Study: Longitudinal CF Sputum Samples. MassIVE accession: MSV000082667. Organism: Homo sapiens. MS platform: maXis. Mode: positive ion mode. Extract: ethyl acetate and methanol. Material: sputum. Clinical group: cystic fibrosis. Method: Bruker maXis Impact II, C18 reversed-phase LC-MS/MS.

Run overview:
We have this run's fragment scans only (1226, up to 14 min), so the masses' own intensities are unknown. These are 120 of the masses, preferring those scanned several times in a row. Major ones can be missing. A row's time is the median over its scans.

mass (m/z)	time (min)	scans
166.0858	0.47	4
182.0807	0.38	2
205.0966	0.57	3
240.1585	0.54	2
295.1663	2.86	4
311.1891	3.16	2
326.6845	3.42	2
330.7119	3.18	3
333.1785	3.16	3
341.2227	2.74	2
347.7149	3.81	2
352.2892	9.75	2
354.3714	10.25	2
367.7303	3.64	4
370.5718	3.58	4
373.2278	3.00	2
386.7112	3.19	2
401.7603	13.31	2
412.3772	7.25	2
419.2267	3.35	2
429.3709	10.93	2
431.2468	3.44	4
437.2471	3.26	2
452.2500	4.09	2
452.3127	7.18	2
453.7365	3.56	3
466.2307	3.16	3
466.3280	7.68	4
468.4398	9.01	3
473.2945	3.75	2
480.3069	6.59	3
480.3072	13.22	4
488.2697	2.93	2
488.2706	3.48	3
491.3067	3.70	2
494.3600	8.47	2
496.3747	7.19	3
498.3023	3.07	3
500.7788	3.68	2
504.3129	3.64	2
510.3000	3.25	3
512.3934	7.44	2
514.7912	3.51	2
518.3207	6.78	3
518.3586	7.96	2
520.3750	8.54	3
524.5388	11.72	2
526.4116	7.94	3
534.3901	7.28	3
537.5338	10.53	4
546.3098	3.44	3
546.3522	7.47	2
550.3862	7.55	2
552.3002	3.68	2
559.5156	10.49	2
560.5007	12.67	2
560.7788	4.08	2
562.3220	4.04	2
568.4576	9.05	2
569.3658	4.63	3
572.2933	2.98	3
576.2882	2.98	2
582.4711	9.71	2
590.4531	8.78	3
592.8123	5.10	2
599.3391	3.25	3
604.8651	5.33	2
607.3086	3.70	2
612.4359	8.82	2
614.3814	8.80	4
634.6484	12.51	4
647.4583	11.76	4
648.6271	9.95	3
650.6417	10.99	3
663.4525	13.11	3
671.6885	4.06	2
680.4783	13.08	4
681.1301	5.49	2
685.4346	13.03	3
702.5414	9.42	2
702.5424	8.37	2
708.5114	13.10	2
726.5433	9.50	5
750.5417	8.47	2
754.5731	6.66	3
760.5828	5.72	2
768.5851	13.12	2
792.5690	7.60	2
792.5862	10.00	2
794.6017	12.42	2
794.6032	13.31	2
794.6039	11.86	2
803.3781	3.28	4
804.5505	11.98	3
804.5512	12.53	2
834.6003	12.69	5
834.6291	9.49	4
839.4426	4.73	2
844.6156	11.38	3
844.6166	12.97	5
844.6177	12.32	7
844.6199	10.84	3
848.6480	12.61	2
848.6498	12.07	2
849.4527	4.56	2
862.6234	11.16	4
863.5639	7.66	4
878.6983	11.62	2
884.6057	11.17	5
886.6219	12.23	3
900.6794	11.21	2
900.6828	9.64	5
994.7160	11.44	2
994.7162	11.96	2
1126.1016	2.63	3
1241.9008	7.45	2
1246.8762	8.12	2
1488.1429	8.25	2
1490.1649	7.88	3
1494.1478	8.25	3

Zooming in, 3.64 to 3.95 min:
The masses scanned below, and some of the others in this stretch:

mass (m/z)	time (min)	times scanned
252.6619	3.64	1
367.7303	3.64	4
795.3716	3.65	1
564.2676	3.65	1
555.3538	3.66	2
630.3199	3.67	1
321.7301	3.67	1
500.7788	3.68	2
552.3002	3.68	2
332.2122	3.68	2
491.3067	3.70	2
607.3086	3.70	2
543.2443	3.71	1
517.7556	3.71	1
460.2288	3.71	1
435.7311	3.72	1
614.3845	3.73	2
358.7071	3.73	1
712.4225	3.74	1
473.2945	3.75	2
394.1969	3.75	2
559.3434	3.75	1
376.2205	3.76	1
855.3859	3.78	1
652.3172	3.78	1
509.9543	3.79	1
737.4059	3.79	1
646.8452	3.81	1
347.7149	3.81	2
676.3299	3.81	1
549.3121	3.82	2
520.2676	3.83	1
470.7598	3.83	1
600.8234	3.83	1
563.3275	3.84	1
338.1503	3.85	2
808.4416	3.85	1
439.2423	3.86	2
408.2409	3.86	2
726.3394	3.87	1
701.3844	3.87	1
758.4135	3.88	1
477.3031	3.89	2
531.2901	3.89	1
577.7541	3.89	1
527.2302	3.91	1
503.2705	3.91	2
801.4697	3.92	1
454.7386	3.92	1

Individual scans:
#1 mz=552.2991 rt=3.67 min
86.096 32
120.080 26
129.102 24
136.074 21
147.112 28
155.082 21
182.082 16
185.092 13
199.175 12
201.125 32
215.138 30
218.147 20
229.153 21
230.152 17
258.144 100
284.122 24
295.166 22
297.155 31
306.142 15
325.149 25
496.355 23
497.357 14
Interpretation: Ion formula probably C26H42N5O8+. Confidence 0.56.
Peak assignments:
325.149: C14H21N4O5+
295.166: C18H21N3O+•
284.122: C12H18N3O5+
258.144: C11H20N3O4+
230.152: C13H18N4+•
229.153: C11H21N2O3+
215.138: C10H19N2O3+
201.125: C12H15N3+•
185.092: C8H13N2O3+
182.082: C12H10N2+•
155.082: C7H11N2O2+
147.112: C6H15N2O2+
136.074: C6H8N4+•
129.102: C6H13N2O+
120.080: C8H10N+
86.096: C5H12N+

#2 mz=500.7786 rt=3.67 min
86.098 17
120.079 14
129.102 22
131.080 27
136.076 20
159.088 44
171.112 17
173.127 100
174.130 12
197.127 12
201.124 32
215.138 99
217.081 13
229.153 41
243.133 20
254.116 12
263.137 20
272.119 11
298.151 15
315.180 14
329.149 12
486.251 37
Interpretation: Low-mass fragments fit 171.112 C8H15N2O2+, 136.076 C8H10NO+, 131.080 C5H11N2O2+, 129.102 C6H13N2O+. Commonly read as 136.076 (tyrosine immonium), though other structures fit.

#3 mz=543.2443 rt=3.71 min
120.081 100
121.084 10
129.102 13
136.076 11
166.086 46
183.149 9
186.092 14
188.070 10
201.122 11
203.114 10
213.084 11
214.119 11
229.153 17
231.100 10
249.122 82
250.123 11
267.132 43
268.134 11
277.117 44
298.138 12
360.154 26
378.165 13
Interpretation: C27H35N4O8+; most likely C27H34N4O8 as [M+H]+. No structure assigned. Confidence 0.83.
Peak assignments:
378.165: C18H24N3O6+
360.154: C18H22N3O5+
298.138: C13H20N3O5+
277.117: C14H17N2O4+
267.132: C13H19N2O4+
249.122: C13H17N2O3+
231.100: C14H15O3+
229.153: C11H21N2O3+
214.119: C9H16N3O3+
203.114: C7H15N4O3+
201.122: C9H17N2O3+
188.070: C11H10NO2+
183.149: C10H19N2O+
166.086: C9H12NO2+
129.102: C6H13N2O+
120.081: C8H10N+
Ranked candidates for C27H34N4O8 [M+H]+:
CC(O)C(NC(=O)C(CCC(=O)O)NC(=O)C(N)Cc1ccccc1)C(=O)NC(Cc1ccccc1)C(=O)O (in silico): 0.13
not listed: 0.87

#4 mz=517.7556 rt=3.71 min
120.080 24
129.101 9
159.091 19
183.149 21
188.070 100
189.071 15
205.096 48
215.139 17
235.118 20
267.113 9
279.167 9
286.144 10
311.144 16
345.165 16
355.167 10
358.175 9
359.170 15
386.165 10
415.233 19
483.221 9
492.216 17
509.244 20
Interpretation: Low-mass fragments fit 159.091 C10H11N2+, 120.080 C8H10N+. Commonly read as 159.091 (tryptophan immonium), 120.080 (phenylalanine immonium), though other structures fit.

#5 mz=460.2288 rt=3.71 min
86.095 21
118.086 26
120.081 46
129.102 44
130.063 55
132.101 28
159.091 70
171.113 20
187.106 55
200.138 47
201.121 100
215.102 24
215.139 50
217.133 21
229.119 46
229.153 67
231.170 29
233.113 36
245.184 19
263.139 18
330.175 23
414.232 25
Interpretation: Low-mass fragments fit 171.113 C8H15N2O2+, 159.091 C10H11N2+, 132.101 C6H14NO2+, 129.102 C6H13N2O+, 120.081 C8H10N+, 118.086 C5H12NO2+. Commonly read as 159.091 (tryptophan immonium), 120.081 (phenylalanine immonium), though other structures fit.

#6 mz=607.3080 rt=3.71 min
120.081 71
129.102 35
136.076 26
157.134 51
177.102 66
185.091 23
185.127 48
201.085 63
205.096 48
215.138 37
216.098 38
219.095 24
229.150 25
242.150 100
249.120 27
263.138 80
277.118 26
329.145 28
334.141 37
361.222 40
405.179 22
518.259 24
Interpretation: C28H43N6O9+; most likely C28H42N6O9 as [M+H]+. No structure assigned. Confidence 0.76.
Peak assignments:
518.259: C25H36N5O7+ loss of C3H7NO2
334.141: C18H22O6+•
329.145: C13H21N4O6+
263.138: C14H19N2O3+
242.150: C11H20N3O3+
216.098: C8H14N3O4+
215.138: C10H19N2O3+
205.096: C11H13N2O2+
185.127: C9H17N2O2+
185.091: C8H13N2O3+
177.102: C10H13N2O+
129.102: C6H13N2O+
120.081: C8H10N+
Ranked candidates for C28H42N6O9 [M+H]+:
CC(C)CC(NC(=O)C(C)N)C(=O)NCC(=O)NC(Cc1ccccc1)C(=O)NC(CCC(=O)O)C(=O)NC(C)C(=O)O (in silico): 0.11
not listed: 0.89

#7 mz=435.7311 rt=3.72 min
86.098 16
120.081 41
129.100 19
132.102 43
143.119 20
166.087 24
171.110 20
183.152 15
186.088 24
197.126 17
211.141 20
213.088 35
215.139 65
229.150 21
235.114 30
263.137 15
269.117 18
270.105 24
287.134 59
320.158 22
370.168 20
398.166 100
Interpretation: Low-mass fragments fit 132.102 C6H14NO2+, 120.081 C8H10N+. Commonly read as 120.081 (phenylalanine immonium), though other structures fit.

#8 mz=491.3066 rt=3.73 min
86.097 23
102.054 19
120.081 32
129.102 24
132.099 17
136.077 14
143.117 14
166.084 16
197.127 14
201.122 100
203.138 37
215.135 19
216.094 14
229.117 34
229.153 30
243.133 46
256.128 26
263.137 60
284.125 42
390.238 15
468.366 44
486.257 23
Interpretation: Low-mass fragments fit 129.102 C6H13N2O+, 120.081 C8H10N+, 102.054 C4H8NO2+, 86.097 C5H12N+. Commonly read as 120.081 (phenylalanine immonium), 86.097 (leucine or isoleucine immonium), though other structures fit.

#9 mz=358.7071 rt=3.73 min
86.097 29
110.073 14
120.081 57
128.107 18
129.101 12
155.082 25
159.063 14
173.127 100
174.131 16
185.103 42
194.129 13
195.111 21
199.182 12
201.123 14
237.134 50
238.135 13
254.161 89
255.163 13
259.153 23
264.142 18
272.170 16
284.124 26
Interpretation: Low-mass fragments fit 128.107 C7H14NO+, 120.081 C8H10N+. Commonly read as 120.081 (phenylalanine immonium), though other structures fit.

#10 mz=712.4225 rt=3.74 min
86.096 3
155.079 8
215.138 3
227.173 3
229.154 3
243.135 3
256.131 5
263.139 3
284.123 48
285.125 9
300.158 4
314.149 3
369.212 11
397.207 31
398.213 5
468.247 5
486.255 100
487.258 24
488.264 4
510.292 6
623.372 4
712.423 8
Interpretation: C33H58N7O10+; most likely C33H57N7O10 as [M+H]+. No structure assigned. Confidence 0.93. Class: Carboxylic acids and derivatives.
Peak assignments:
712.423: C33H58N7O10+ (precursor)
486.255: C21H36N5O8+

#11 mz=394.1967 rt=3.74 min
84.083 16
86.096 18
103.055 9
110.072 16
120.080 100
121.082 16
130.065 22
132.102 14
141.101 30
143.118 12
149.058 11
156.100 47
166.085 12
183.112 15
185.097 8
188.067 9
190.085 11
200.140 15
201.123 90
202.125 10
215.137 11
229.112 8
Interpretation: [M+H]+ of C19H27N3O6; a weak lead is Leu-Asp-Phe, CC(C)CC(N)C(=O)NC(CC(=O)O)C(=O)NC(Cc1ccccc1)C(=O)O or something close to it. Confidence 0.51.
Peak assignments:
201.123: C9H17N2O3+
190.085: C11H12NO2+
183.112: C9H15N2O2+
166.085: C9H12NO2+
149.058: C7H7N3O+•
143.118: C7H15N2O+
141.101: C7H13N2O+
132.102: C6H14NO2+
130.065: C9H8N+
120.080: C8H10N+
103.055: C8H7+
86.096: C5H12N+

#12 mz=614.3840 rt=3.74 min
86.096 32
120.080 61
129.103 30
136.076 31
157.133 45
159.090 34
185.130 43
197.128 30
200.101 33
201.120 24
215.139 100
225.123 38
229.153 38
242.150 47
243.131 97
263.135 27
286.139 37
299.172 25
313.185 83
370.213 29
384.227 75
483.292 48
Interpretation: C28H52N7O8+; most likely C28H51N7O8 as [M+H]+. No structure assigned. Confidence 0.85. Class: Carboxylic acids and derivatives. A better scan would help confirm this.
Peak assignments:
263.135: C9H19N4O5+
243.131: C9H17N5O3+•
242.150: C11H20N3O3+
225.123: C11H17N2O3+
215.139: C10H19N2O3+
200.101: C6H12N6O2+•
197.128: C10H17N2O2+
157.133: C8H17N2O+
136.076: C8H10NO+
120.080: C8H10N+
86.096: C5H12N+

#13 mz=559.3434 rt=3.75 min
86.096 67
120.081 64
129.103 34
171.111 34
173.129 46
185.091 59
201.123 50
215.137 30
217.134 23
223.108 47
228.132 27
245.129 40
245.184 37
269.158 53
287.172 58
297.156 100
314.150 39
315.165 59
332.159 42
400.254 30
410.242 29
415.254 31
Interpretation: Ion formula probably C25H47N6O8+. Confidence 0.80.
Peak assignments:
415.254: C19H35N4O6+
410.242: C24H32N3O3+
400.254: C18H34N5O5+
315.165: C13H23N4O5+
228.132: C8H16N6O2+•
201.123: C9H17N2O3+
185.091: C8H13N2O3+
129.103: C6H13N2O+
120.081: C8H10N+
86.096: C5H12N+

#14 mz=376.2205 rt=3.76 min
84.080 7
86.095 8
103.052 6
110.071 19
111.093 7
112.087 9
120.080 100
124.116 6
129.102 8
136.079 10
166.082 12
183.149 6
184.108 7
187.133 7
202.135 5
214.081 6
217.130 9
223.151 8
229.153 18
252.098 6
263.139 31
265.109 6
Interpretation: C20H30N3O4+; most likely C20H29N3O4 as [M+H]+. No structure assigned. A better scan would help confirm this. Confidence 0.72.
Peak assignments:
263.139: C14H19N2O3+
252.098: C11H14N3O4+
229.153: C11H21N2O3+
214.081: C8H12N3O4+
187.133: C10H19O3+
184.108: C8H14N3O2+
183.149: C10H19N2O+
166.082: C4H12N3O4+
129.102: C6H13N2O+
120.080: C8H10N+
112.087: C5H10N3+
110.071: C5H8N3+
86.095: C5H12N+
84.080: C5H10N+
Ranked candidates for C20H29N3O4 [M+H]+:
Ile-Phe-Pro, CCC(C)C(N)C(=O)NC(Cc1ccccc1)C(=O)N1CCCC1C(=O)O: 0.07
Leu-Phe-Pro, CC(C)CC(N)C(=O)NC(Cc1ccccc1)C(=O)N1CCCC1C(=O)O: 0.06
Phe-Ile-Pro, CCC(C)C(NC(=O)C(N)Cc1ccccc1)C(=O)N1CCCC1C(=O)O: 0.05
Phe-Leu-Pro, CC(C)CC(NC(=O)C(N)Cc1ccccc1)C(=O)N1CCCC1C(=O)O: 0.04
not listed: 0.78

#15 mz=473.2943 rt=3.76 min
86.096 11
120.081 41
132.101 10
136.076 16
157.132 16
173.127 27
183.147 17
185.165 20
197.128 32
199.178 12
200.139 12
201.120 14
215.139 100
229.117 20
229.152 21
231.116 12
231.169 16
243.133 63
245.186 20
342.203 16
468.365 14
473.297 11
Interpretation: Ion formula probably C22H41N4O7+. A better scan would help confirm this. Confidence 0.57.
Peak assignments:
473.297: C22H41N4O7+ (precursor)
243.133: C11H19N2O4+
231.169: C11H23N2O3+
231.116: C18H15+
229.117: C10H17N2O4+
200.139: C9H18N3O2+
197.128: C10H17N2O2+
185.165: C10H21N2O+
157.132: C8H17N2O+
136.076: C8H10NO+
132.101: C6H14NO2+
120.081: C8H10N+
86.096: C5H12N+

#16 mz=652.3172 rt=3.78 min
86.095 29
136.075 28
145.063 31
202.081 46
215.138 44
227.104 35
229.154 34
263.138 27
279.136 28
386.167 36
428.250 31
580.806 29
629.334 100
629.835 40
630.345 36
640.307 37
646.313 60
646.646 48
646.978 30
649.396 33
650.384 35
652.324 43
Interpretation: Low-mass fragments fit 136.075 C8H10NO+, 86.095 C5H12N+. Commonly read as 136.075 (tyrosine immonium), 86.095 (leucine or isoleucine immonium), though other structures fit.

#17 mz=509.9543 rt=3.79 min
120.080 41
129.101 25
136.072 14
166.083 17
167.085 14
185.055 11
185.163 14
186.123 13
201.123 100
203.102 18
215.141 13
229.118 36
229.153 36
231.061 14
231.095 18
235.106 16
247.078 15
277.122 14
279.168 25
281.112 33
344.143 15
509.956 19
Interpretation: Low-mass fragments fit 167.085 C13H11+, 120.080 C8H10N+. Commonly read as 120.080 (phenylalanine immonium), though other structures fit.

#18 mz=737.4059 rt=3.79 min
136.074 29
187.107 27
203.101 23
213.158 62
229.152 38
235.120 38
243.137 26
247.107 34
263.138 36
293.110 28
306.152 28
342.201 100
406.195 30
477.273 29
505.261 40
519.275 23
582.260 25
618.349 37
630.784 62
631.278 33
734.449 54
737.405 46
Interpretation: Ion formula probably C35H57N6O11+. Confidence 0.59.
Peak assignments:
737.405: C35H57N6O11+ (precursor)
618.349: C31H48N5O8+
582.260: C25H38N6O10+•
519.275: C21H39N6O9+
477.273: C17H41N4O11+
406.195: C20H28N3O6+
342.201: C16H28N3O5+
263.138: C14H19N2O3+
247.107: C13H15N2O3+
243.137: C16H19O2+
235.120: C13H17NO3+•
187.107: C8H15N2O3+
136.074: C6H8N4+•
Ranked candidates for C35H56N6O11 [M+H]+:
CCC(C)C(NC(=O)C(CO)NC(=O)C(Cc1ccc(O)cc1)NC(=O)C(CCC(=O)O)NC(=O)C(CC(C)C)NC(=O)C(N)CC(C)C)C(=O)O: 0.14
CCC(C)C(N)C(=O)NC(C(=O)NC(CO)C(=O)NC(Cc1ccc(O)cc1)C(=O)NC(CCC(=O)O)C(=O)NC(CC(C)C)C(=O)O)C(C)CC: 0.06
CC(C)CC(N)C(=O)NC(CC(C)C)C(=O)NC(CCC(=O)O)C(=O)NC(Cc1ccc(O)cc1)C(=O)NC(CO)C(=O)NC(CC(C)C)C(=O)O: 0.04
not listed: 0.76

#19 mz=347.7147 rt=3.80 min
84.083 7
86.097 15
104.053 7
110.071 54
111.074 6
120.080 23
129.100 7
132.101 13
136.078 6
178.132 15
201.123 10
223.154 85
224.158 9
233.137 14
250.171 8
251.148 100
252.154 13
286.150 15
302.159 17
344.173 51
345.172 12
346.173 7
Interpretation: Low-mass fragments fit 132.101 C6H14NO2+, 120.080 C8H10N+, 110.071 C5H8N3+. Commonly read as 120.080 (phenylalanine immonium), 110.071 (histidine immonium), though other structures fit.

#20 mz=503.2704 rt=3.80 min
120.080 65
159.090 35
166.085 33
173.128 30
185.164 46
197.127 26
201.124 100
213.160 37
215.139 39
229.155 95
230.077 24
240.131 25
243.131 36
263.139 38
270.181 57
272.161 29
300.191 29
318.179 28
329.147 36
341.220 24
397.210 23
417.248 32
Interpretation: Mass differences fit C8H13NO5 to 300.191. Low-mass fragments fit 173.128 C8H17N2O2+, 120.080 C8H10N+. Commonly read as 120.080 (phenylalanine immonium), though other structures fit.

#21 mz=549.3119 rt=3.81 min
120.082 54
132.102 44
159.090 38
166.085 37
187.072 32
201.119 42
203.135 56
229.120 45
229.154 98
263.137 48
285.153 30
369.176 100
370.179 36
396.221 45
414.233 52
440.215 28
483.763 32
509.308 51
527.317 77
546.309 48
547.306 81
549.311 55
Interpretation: Low-mass fragments fit 132.102 C6H14NO2+.

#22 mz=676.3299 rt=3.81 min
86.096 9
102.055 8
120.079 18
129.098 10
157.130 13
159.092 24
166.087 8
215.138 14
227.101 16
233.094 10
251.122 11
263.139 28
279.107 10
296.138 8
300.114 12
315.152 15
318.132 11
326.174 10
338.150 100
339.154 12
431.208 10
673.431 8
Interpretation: Ion formula probably C31H46N7O10+. A better scan would help confirm this. Confidence 0.73.
Peak assignments:
431.208: C13H31N6O10+
326.174: C20H24NO3+
318.132: C17H20NO5+
300.114: C7H18N5O8+
296.138: C17H18N3O2+
263.139: C14H19N2O3+
233.094: C15H11N3+•
227.101: C10H15N2O4+
215.138: C10H19N2O3+
159.092: C10H11N2+
102.055: C4H8NO2+
86.096: C5H12N+

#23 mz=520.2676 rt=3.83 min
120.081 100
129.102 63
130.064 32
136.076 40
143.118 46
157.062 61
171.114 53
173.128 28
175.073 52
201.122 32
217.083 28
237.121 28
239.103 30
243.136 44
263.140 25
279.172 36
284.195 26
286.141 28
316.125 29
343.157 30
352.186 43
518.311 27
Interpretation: Low-mass fragments fit 130.064 C9H8N+, 129.102 C6H13N2O+, 120.081 C8H10N+. Commonly read as 130.064 (indole methylene), 120.081 (phenylalanine immonium), though other structures fit.

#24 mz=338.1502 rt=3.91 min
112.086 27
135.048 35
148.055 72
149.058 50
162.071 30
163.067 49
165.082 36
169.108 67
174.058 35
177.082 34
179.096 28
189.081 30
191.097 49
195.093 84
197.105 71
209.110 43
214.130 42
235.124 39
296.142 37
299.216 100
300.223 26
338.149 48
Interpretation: C16H21FN3O4+; most likely C16H20FN3O4 as [M+H]+. No structure assigned. A better scan would help confirm this. Confidence 0.90.
Peak assignments:
338.149: C16H21FN3O4+ (precursor)
235.124: C13H16FN2O+
195.093: C10H12FN2O+
191.097: C11H12FN2+
189.081: C11H10FN2+
177.082: C10H10FN2+
174.058: C10H7FN2+•
165.082: C9H10FN2+
163.067: C9H8FN2+
162.071: C10H9FN+
149.058: C7H7N3O+•
148.055: C9H7FN+
112.086: C5H10N3+

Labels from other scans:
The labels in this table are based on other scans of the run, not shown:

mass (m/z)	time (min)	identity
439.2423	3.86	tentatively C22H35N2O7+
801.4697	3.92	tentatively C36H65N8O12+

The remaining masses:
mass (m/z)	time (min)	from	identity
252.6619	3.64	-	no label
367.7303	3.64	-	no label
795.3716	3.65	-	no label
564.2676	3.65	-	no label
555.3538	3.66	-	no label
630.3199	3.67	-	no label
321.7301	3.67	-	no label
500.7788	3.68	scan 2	no label
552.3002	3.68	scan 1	tentatively C26H42N5O8+
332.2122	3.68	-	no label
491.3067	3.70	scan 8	no label
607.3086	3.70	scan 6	probably C28H42N6O9 [M+H]+
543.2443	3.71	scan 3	probably C27H34N4O8 [M+H]+
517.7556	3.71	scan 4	no label
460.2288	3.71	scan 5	no label
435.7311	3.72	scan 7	no label
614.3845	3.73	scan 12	probably C28H51N7O8 [M+H]+
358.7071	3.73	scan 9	no label
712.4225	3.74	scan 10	probably C33H57N7O10 [M+H]+
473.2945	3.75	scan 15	tentatively C22H41N4O7+
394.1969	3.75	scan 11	tentatively Leu-Asp-Phe or an isomer, C19H27N3O6 [M+H]+
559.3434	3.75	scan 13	tentatively C25H47N6O8+
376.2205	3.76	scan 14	probably C20H29N3O4 [M+H]+
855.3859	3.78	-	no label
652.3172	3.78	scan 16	no label
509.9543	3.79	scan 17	no label
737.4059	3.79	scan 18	tentatively C35H57N6O11+
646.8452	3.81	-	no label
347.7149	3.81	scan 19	no label
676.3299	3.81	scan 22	tentatively C31H46N7O10+
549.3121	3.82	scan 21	no label
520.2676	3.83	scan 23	no label
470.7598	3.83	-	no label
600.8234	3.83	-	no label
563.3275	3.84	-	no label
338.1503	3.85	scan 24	probably C16H20FN3O4 [M+H]+
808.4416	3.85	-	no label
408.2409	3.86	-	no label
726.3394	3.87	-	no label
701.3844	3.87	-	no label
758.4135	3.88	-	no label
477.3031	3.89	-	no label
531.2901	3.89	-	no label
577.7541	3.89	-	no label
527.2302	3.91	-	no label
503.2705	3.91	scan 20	no label
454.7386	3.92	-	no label